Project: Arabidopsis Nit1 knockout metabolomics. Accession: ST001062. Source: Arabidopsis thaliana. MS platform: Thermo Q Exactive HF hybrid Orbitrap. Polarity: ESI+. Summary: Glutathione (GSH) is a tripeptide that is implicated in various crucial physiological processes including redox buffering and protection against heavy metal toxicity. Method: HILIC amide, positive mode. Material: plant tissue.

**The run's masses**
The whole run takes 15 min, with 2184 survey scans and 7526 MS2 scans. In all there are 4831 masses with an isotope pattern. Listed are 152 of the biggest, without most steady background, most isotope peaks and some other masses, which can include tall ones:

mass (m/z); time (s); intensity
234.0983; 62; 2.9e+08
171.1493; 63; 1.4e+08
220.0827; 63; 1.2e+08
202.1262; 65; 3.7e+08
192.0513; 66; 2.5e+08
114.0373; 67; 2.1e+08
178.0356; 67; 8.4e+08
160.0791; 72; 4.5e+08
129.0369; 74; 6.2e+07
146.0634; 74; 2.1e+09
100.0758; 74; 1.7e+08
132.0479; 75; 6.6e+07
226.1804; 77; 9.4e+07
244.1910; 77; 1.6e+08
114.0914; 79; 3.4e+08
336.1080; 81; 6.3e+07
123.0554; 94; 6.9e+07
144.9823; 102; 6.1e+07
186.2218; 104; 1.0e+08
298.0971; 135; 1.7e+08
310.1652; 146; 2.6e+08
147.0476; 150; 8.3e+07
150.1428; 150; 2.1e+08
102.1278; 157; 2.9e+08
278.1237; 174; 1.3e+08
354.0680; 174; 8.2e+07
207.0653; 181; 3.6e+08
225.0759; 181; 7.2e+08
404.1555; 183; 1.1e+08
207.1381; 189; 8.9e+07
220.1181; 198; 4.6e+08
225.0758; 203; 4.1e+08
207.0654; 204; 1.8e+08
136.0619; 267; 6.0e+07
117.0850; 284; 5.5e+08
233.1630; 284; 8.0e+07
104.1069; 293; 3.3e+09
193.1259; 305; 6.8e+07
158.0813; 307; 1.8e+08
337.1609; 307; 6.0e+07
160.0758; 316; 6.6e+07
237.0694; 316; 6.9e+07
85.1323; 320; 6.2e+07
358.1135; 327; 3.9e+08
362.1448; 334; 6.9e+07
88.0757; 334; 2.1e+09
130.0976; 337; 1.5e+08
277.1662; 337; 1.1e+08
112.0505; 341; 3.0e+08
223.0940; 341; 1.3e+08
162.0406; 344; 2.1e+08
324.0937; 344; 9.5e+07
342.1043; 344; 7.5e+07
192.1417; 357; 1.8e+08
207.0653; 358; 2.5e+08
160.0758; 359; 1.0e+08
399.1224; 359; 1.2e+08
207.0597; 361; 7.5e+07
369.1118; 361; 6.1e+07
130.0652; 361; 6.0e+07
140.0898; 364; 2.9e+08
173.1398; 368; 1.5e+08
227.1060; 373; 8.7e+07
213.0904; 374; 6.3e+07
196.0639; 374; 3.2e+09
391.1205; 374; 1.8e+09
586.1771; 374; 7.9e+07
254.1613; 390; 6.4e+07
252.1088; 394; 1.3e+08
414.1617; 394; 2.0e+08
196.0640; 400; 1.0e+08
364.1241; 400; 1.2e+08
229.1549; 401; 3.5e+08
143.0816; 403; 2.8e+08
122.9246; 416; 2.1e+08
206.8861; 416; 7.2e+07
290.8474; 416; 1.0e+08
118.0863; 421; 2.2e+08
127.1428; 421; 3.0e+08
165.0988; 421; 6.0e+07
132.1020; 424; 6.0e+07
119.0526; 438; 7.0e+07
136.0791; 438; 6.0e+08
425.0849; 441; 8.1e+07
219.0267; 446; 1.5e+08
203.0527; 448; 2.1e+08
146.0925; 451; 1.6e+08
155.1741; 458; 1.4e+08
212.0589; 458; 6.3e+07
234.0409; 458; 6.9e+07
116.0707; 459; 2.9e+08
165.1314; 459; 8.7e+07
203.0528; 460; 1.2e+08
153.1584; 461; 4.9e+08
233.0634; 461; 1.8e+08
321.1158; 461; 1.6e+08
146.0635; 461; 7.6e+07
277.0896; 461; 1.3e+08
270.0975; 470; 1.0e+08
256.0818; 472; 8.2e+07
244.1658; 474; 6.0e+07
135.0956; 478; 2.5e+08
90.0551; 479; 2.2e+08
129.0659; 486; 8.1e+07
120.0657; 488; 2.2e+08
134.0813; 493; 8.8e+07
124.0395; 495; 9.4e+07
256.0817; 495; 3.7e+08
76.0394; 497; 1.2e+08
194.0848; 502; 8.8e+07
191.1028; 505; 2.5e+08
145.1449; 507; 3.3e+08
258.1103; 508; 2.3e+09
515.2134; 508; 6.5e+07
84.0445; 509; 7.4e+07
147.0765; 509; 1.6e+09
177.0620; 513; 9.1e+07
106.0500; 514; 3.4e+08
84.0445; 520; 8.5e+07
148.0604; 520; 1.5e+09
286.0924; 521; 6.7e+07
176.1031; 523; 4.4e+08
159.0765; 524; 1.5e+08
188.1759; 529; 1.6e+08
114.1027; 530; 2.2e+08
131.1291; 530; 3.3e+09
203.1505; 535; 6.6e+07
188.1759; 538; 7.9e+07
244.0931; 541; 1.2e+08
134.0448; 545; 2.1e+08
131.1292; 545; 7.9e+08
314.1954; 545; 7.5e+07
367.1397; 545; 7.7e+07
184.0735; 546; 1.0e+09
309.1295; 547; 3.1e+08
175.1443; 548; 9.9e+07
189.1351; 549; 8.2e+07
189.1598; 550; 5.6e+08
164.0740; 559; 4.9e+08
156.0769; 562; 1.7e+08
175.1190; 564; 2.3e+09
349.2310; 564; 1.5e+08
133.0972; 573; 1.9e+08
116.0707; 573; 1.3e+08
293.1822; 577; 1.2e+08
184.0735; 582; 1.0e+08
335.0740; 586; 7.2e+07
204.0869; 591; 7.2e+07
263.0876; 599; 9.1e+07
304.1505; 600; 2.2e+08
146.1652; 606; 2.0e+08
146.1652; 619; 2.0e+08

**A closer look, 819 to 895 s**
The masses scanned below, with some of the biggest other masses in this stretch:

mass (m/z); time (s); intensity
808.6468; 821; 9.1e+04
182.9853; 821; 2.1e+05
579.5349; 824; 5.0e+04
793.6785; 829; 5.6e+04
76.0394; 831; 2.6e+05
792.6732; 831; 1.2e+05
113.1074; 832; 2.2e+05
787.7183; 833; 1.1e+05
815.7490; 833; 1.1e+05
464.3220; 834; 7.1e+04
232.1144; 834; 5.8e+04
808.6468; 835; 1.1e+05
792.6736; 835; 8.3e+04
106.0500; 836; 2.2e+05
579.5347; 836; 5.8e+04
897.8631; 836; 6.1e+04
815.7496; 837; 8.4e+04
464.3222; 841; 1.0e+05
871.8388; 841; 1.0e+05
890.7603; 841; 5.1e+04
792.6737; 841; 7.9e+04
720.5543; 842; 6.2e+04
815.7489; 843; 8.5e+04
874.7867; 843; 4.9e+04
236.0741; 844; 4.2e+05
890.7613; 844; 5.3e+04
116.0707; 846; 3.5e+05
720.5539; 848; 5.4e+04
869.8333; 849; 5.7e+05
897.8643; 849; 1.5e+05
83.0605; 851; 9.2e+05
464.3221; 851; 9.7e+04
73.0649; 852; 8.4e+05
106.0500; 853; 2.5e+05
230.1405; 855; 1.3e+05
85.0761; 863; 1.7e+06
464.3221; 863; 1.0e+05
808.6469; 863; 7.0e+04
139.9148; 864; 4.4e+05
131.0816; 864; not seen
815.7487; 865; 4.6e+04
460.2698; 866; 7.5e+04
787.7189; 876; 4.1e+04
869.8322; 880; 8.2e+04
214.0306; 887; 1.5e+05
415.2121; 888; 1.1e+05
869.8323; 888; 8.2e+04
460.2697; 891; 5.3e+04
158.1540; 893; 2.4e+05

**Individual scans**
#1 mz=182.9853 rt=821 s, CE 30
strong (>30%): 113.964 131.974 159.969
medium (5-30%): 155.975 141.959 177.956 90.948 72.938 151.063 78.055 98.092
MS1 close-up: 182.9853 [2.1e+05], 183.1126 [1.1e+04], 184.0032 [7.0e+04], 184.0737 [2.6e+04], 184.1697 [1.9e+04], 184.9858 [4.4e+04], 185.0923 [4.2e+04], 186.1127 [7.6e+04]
Likely inorganic or metal-containing ion. Confidence 0.80.

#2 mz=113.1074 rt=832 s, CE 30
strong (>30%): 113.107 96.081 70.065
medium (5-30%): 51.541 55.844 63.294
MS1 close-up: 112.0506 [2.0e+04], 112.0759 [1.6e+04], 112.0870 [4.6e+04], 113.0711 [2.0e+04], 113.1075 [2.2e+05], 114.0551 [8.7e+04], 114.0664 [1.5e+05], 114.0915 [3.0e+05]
Composition C6H13N2+; not identified further. Confidence 1.00.
Possible structures for C6H12N2 [M+H]+ (probability): 2,4,5-trimethyl-2,3-dihydro-1H-imidazole, CC1=C(C)NC(C)N1 7%; 5,6-dimethyl-1,2,3,6-tetrahydropyrazine, CC1=NCCNC1C 7%; 1,2,3,6,7,8-hexahydro-1,4-diazocine, C1=NCCNCCC1 7%; 1-[(2R)-pyrrolidin-2-yl]ethanimine, CC(=N)C1CCCN1 3%; something else 76%
Fragment ions: 70.065 C4H8N+ loss of C2H5N; 96.081 C6H10N+ loss of NH3; 113.107 C6H13N2+ precursor

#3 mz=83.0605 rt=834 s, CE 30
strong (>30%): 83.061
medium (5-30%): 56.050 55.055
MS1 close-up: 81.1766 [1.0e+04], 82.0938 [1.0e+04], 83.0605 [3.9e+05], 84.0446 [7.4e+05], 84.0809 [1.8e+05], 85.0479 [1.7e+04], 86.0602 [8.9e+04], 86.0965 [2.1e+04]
Ion C4H7N2+, likely [M+H]+ of C4H6N2; structure open. Confidence 0.93.
Possible structures for C4H6N2 [M+H]+ (probability): Fomepizole, Cc1cn[nH]c1 21%; 4-methylimidazole, Cc1cnc[nH]1 5%; N-methylpyrazole, Cn1cccn1 4%; 5-methyl-1H-pyrazole, Cc1ccn[nH]1 3%; 1-Methylimidazole, Cn1ccnc1 3%; something else 64%
Fragment ions: 56.050 C3H6N+ loss of HCN; 83.061 C4H7N2+ precursor

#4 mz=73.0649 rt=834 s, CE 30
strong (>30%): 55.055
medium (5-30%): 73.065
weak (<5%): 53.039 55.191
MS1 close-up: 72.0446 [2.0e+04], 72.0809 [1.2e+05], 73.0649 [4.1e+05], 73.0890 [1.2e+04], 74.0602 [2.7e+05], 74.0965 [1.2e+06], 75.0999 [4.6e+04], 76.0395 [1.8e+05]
Ion C4H9O+, likely [M+H]+ of C4H8O; structure open. Confidence 0.95. Class: Organooxygen compounds.
Possible structures for C4H8O [M+H]+ (probability): Butanone, CCC(C)=O 47%; 2-methylpropanal, CC(C)C=O 11%; something else 42%
Fragment ions: 55.055 C4H7+ loss of H2O; 73.065 C4H9O+ precursor

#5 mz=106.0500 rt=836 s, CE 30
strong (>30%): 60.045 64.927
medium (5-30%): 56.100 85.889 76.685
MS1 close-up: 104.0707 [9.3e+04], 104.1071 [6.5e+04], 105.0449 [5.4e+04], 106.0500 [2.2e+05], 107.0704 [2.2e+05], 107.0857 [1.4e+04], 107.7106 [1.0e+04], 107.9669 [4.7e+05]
Ion C3H8NO3+, likely [M+H]+ of C3H7NO3; structure open. Confidence 0.93. Class: Carboxylic acids and derivatives.
Possible structures for C3H7NO3 [M+H]+ (probability): SERINE, NC(CO)C(=O)O 30%; something else 70%
Fragment ions: 60.045 C2H6NO+ loss of CH2O2

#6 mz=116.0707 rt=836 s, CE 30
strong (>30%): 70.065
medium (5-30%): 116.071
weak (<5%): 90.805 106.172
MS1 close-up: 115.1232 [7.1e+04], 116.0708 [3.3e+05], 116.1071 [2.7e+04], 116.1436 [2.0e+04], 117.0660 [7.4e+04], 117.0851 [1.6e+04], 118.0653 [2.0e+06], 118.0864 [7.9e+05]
Composition C5H10NO2+; not identified further. Confidence 0.98. Class: Carboxylic acids and derivatives. A better scan would help confirm this.
Possible structures for C5H9NO2 [M+H]+ (probability): Proline, O=C(O)C1CCCN1 32%; something else 68%
Fragment ions: 70.065 C4H8N+ loss of CH2O2; 116.071 C5H10NO2+ precursor

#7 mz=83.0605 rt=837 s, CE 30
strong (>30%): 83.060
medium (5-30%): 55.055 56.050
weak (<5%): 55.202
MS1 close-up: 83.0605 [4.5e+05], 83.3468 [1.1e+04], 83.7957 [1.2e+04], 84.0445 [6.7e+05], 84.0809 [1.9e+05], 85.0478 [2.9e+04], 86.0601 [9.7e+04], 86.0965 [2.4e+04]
Ion C4H7N2+, likely [M+H]+ of C4H6N2; structure open.

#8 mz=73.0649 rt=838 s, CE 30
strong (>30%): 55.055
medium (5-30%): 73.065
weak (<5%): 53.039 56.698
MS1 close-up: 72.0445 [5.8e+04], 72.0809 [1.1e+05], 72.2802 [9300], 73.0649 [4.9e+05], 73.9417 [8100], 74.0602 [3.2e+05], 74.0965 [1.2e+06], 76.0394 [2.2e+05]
Ion C4H9O+, likely [M+H]+ of C4H8O; structure open. Confidence 0.95. Class: Organooxygen compounds.
Possible structures for C4H8O [M+H]+ (probability): Butanone, CCC(C)=O 47%; 2-methylpropanal, CC(C)C=O 11%; something else 42%
Fragment ions: 55.055 C4H7+ loss of H2O; 73.065 C4H9O+ precursor

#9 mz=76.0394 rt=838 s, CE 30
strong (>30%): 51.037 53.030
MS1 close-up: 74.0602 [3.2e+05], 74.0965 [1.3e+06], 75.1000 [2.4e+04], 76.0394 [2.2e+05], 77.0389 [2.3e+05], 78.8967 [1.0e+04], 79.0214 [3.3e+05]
Composition C2H6NO2+; not identified further. A better scan would help confirm this. Much of the strong signal is not assigned to this ion.

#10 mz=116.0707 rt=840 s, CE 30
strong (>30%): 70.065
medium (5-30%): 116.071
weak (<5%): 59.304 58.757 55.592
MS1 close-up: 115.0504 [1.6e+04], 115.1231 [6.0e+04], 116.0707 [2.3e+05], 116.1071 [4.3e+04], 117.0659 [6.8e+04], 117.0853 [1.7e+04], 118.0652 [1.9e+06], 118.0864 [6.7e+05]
Ion C5H10NO2+, likely [M+H]+ of C5H9NO2; structure open. A better scan would help confirm this. Confidence 0.73.
Possible structures for C5H9NO2 [M+H]+ (probability): Proline, O=C(O)C1CCCN1 32%; something else 68%
Fragment ions: 70.065 C4H8N+ loss of CH2O2; 116.071 C5H10NO2+ precursor

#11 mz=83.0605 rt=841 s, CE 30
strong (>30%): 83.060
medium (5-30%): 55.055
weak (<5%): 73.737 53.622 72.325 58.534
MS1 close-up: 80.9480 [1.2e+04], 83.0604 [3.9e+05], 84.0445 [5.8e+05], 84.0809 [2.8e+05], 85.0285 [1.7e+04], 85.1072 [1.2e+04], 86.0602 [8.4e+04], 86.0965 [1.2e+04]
Composition C4H7N2+; not identified further. A better scan would help confirm this.

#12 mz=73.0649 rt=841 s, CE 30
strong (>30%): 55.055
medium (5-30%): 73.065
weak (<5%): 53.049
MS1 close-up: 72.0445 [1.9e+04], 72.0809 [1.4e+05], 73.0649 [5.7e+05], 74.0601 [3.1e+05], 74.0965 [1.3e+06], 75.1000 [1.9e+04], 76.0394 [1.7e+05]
Composition C4H9O+; not identified further. Confidence 0.96.
Possible structures for C4H8O [M+H]+ (probability): 2-methylpropanal, CC(C)C=O 14%; Butanone, CCC(C)=O 7%; something else 79%
Fragment ions: 55.055 C4H7+ loss of H2O; 73.065 C4H9O+ precursor

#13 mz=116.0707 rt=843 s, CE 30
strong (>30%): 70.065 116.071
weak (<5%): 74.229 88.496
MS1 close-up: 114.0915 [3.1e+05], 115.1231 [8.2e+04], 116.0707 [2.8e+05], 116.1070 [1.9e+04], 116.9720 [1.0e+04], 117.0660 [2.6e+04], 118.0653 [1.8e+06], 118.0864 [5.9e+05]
Ion C5H10NO2+, likely [M+H]+ of C5H9NO2; structure open. A better scan would help confirm this. Confidence 0.73.
Possible structures for C5H9NO2 [M+H]+ (probability): Proline, O=C(O)C1CCCN1 32%; something else 68%
Fragment ions: 70.065 C4H8N+ loss of CH2O2; 116.071 C5H10NO2+ precursor

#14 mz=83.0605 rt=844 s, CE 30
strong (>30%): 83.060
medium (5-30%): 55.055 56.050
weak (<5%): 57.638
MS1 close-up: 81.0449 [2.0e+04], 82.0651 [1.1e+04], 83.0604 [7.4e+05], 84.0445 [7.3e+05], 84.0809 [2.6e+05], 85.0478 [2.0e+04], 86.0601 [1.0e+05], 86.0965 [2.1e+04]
Ion C4H7N2+, likely [M+H]+ of C4H6N2; structure open.

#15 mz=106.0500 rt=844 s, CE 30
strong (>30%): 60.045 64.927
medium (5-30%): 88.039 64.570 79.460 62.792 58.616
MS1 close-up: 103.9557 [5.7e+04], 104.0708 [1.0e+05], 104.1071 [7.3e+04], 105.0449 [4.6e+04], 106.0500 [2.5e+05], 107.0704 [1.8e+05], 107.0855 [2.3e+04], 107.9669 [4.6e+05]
Tentatively SERINE, NC(CO)C(=O)O (C3H7NO3, [M+H]+). Confidence 0.62. Class: Carboxylic acids and derivatives.
Possible structures for C3H7NO3 [M+H]+ (probability): SERINE, NC(CO)C(=O)O 62%; something else 38%
Fragment ions: 60.045 C2H6NO+ loss of CH2O2; 88.039 C3H6NO2+ loss of H2O

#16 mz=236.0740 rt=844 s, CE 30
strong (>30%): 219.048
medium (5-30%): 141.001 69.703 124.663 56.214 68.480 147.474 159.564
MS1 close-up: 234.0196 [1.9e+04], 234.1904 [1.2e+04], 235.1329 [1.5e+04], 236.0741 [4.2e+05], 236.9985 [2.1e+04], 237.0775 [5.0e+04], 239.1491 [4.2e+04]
C12H10O2S, seen as [M+NH4]+; assigned to Diphenylsulfone, O=S(=O)(c1ccccc1)c1ccccc1. Confidence 0.95. Class: Benzene and substituted derivatives.
Possible structures for C12H10O2S [M+NH4]+ (probability): Diphenylsulfone, O=S(=O)(c1ccccc1)c1ccccc1 95%; something else 5%
Fragment ions: 141.001 C6H5O2S+ (*S(=O)(=O)c1ccccc1); 219.048 C12H11O2S+ loss of NH3

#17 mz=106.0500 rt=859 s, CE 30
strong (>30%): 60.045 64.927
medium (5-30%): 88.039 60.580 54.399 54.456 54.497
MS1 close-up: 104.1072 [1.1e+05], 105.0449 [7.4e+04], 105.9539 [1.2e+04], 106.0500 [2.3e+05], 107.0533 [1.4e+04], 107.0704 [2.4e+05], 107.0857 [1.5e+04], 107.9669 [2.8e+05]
Tentatively SERINE, NC(CO)C(=O)O (C3H7NO3, [M+H]+). Confidence 0.62. Class: Carboxylic acids and derivatives.
Possible structures for C3H7NO3 [M+H]+ (probability): SERINE, NC(CO)C(=O)O 62%; something else 38%
Fragment ions: 60.045 C2H6NO+ loss of CH2O2; 88.039 C3H6NO2+ loss of H2O

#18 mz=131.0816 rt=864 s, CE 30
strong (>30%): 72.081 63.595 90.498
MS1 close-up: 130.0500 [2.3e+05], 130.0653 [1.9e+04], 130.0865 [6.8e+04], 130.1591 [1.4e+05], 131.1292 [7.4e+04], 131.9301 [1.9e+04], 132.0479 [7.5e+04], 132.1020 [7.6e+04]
Composition C5H11N2O2+; not identified further. Another ion of the same compound would help confirm this. Much of the strong signal is not assigned to this ion.

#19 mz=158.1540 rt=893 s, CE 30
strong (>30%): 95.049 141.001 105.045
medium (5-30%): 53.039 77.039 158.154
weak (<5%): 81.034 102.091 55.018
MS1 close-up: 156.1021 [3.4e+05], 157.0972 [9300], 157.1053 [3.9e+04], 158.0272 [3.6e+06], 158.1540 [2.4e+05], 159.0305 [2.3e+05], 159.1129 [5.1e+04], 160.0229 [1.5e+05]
Best ion formula, uncertain: C9H20NO+. The call may need more than this one scan. Much of the strong signal is not assigned to this ion. The spectrum may be mixed.

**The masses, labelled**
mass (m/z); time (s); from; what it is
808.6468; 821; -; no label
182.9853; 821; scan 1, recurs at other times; probably an inorganic or metal-containing ion (perhaps background, or a peak's tail)
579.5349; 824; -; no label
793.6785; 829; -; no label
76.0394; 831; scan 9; probably C2H6NO2+ (the spectrum may be mixed)
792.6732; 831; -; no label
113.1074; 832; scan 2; C6H13N2+
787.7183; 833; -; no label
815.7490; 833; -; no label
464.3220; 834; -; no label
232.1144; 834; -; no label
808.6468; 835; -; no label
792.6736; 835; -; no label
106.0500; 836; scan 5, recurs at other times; probably C3H7NO3 [M+H]+ (perhaps background, or a peak's tail)
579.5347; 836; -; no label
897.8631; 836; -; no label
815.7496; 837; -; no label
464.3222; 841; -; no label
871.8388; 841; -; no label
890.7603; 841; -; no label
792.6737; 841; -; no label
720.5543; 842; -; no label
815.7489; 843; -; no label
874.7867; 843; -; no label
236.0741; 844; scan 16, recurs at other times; Diphenylsulfone, C12H10O2S [M+NH4]+, usually a lab contaminant (perhaps background, or a peak's tail)
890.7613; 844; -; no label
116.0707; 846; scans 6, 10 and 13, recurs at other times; probably C5H9NO2 [M+H]+ (perhaps background, or a peak's tail)
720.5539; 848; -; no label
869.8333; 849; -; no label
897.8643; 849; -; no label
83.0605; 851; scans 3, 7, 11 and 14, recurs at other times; probably C4H6N2 [M+H]+ (perhaps background, or a peak's tail)
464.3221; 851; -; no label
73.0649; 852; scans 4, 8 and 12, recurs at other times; probably C4H8O [M+H]+ (perhaps background, or a peak's tail)
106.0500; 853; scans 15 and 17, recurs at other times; tentatively SERINE, C3H7NO3 [M+H]+ (perhaps background, or a peak's tail)
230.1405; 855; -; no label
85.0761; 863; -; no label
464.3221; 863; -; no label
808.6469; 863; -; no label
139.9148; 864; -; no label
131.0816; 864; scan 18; probably C5H11N2O2+ (the spectrum may be mixed) (not in the survey scan, so doubtful)
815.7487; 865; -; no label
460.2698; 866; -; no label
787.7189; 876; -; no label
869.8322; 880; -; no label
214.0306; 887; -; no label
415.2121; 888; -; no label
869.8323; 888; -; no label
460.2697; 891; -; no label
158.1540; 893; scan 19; tentatively C9H20NO+ (the spectrum may be mixed)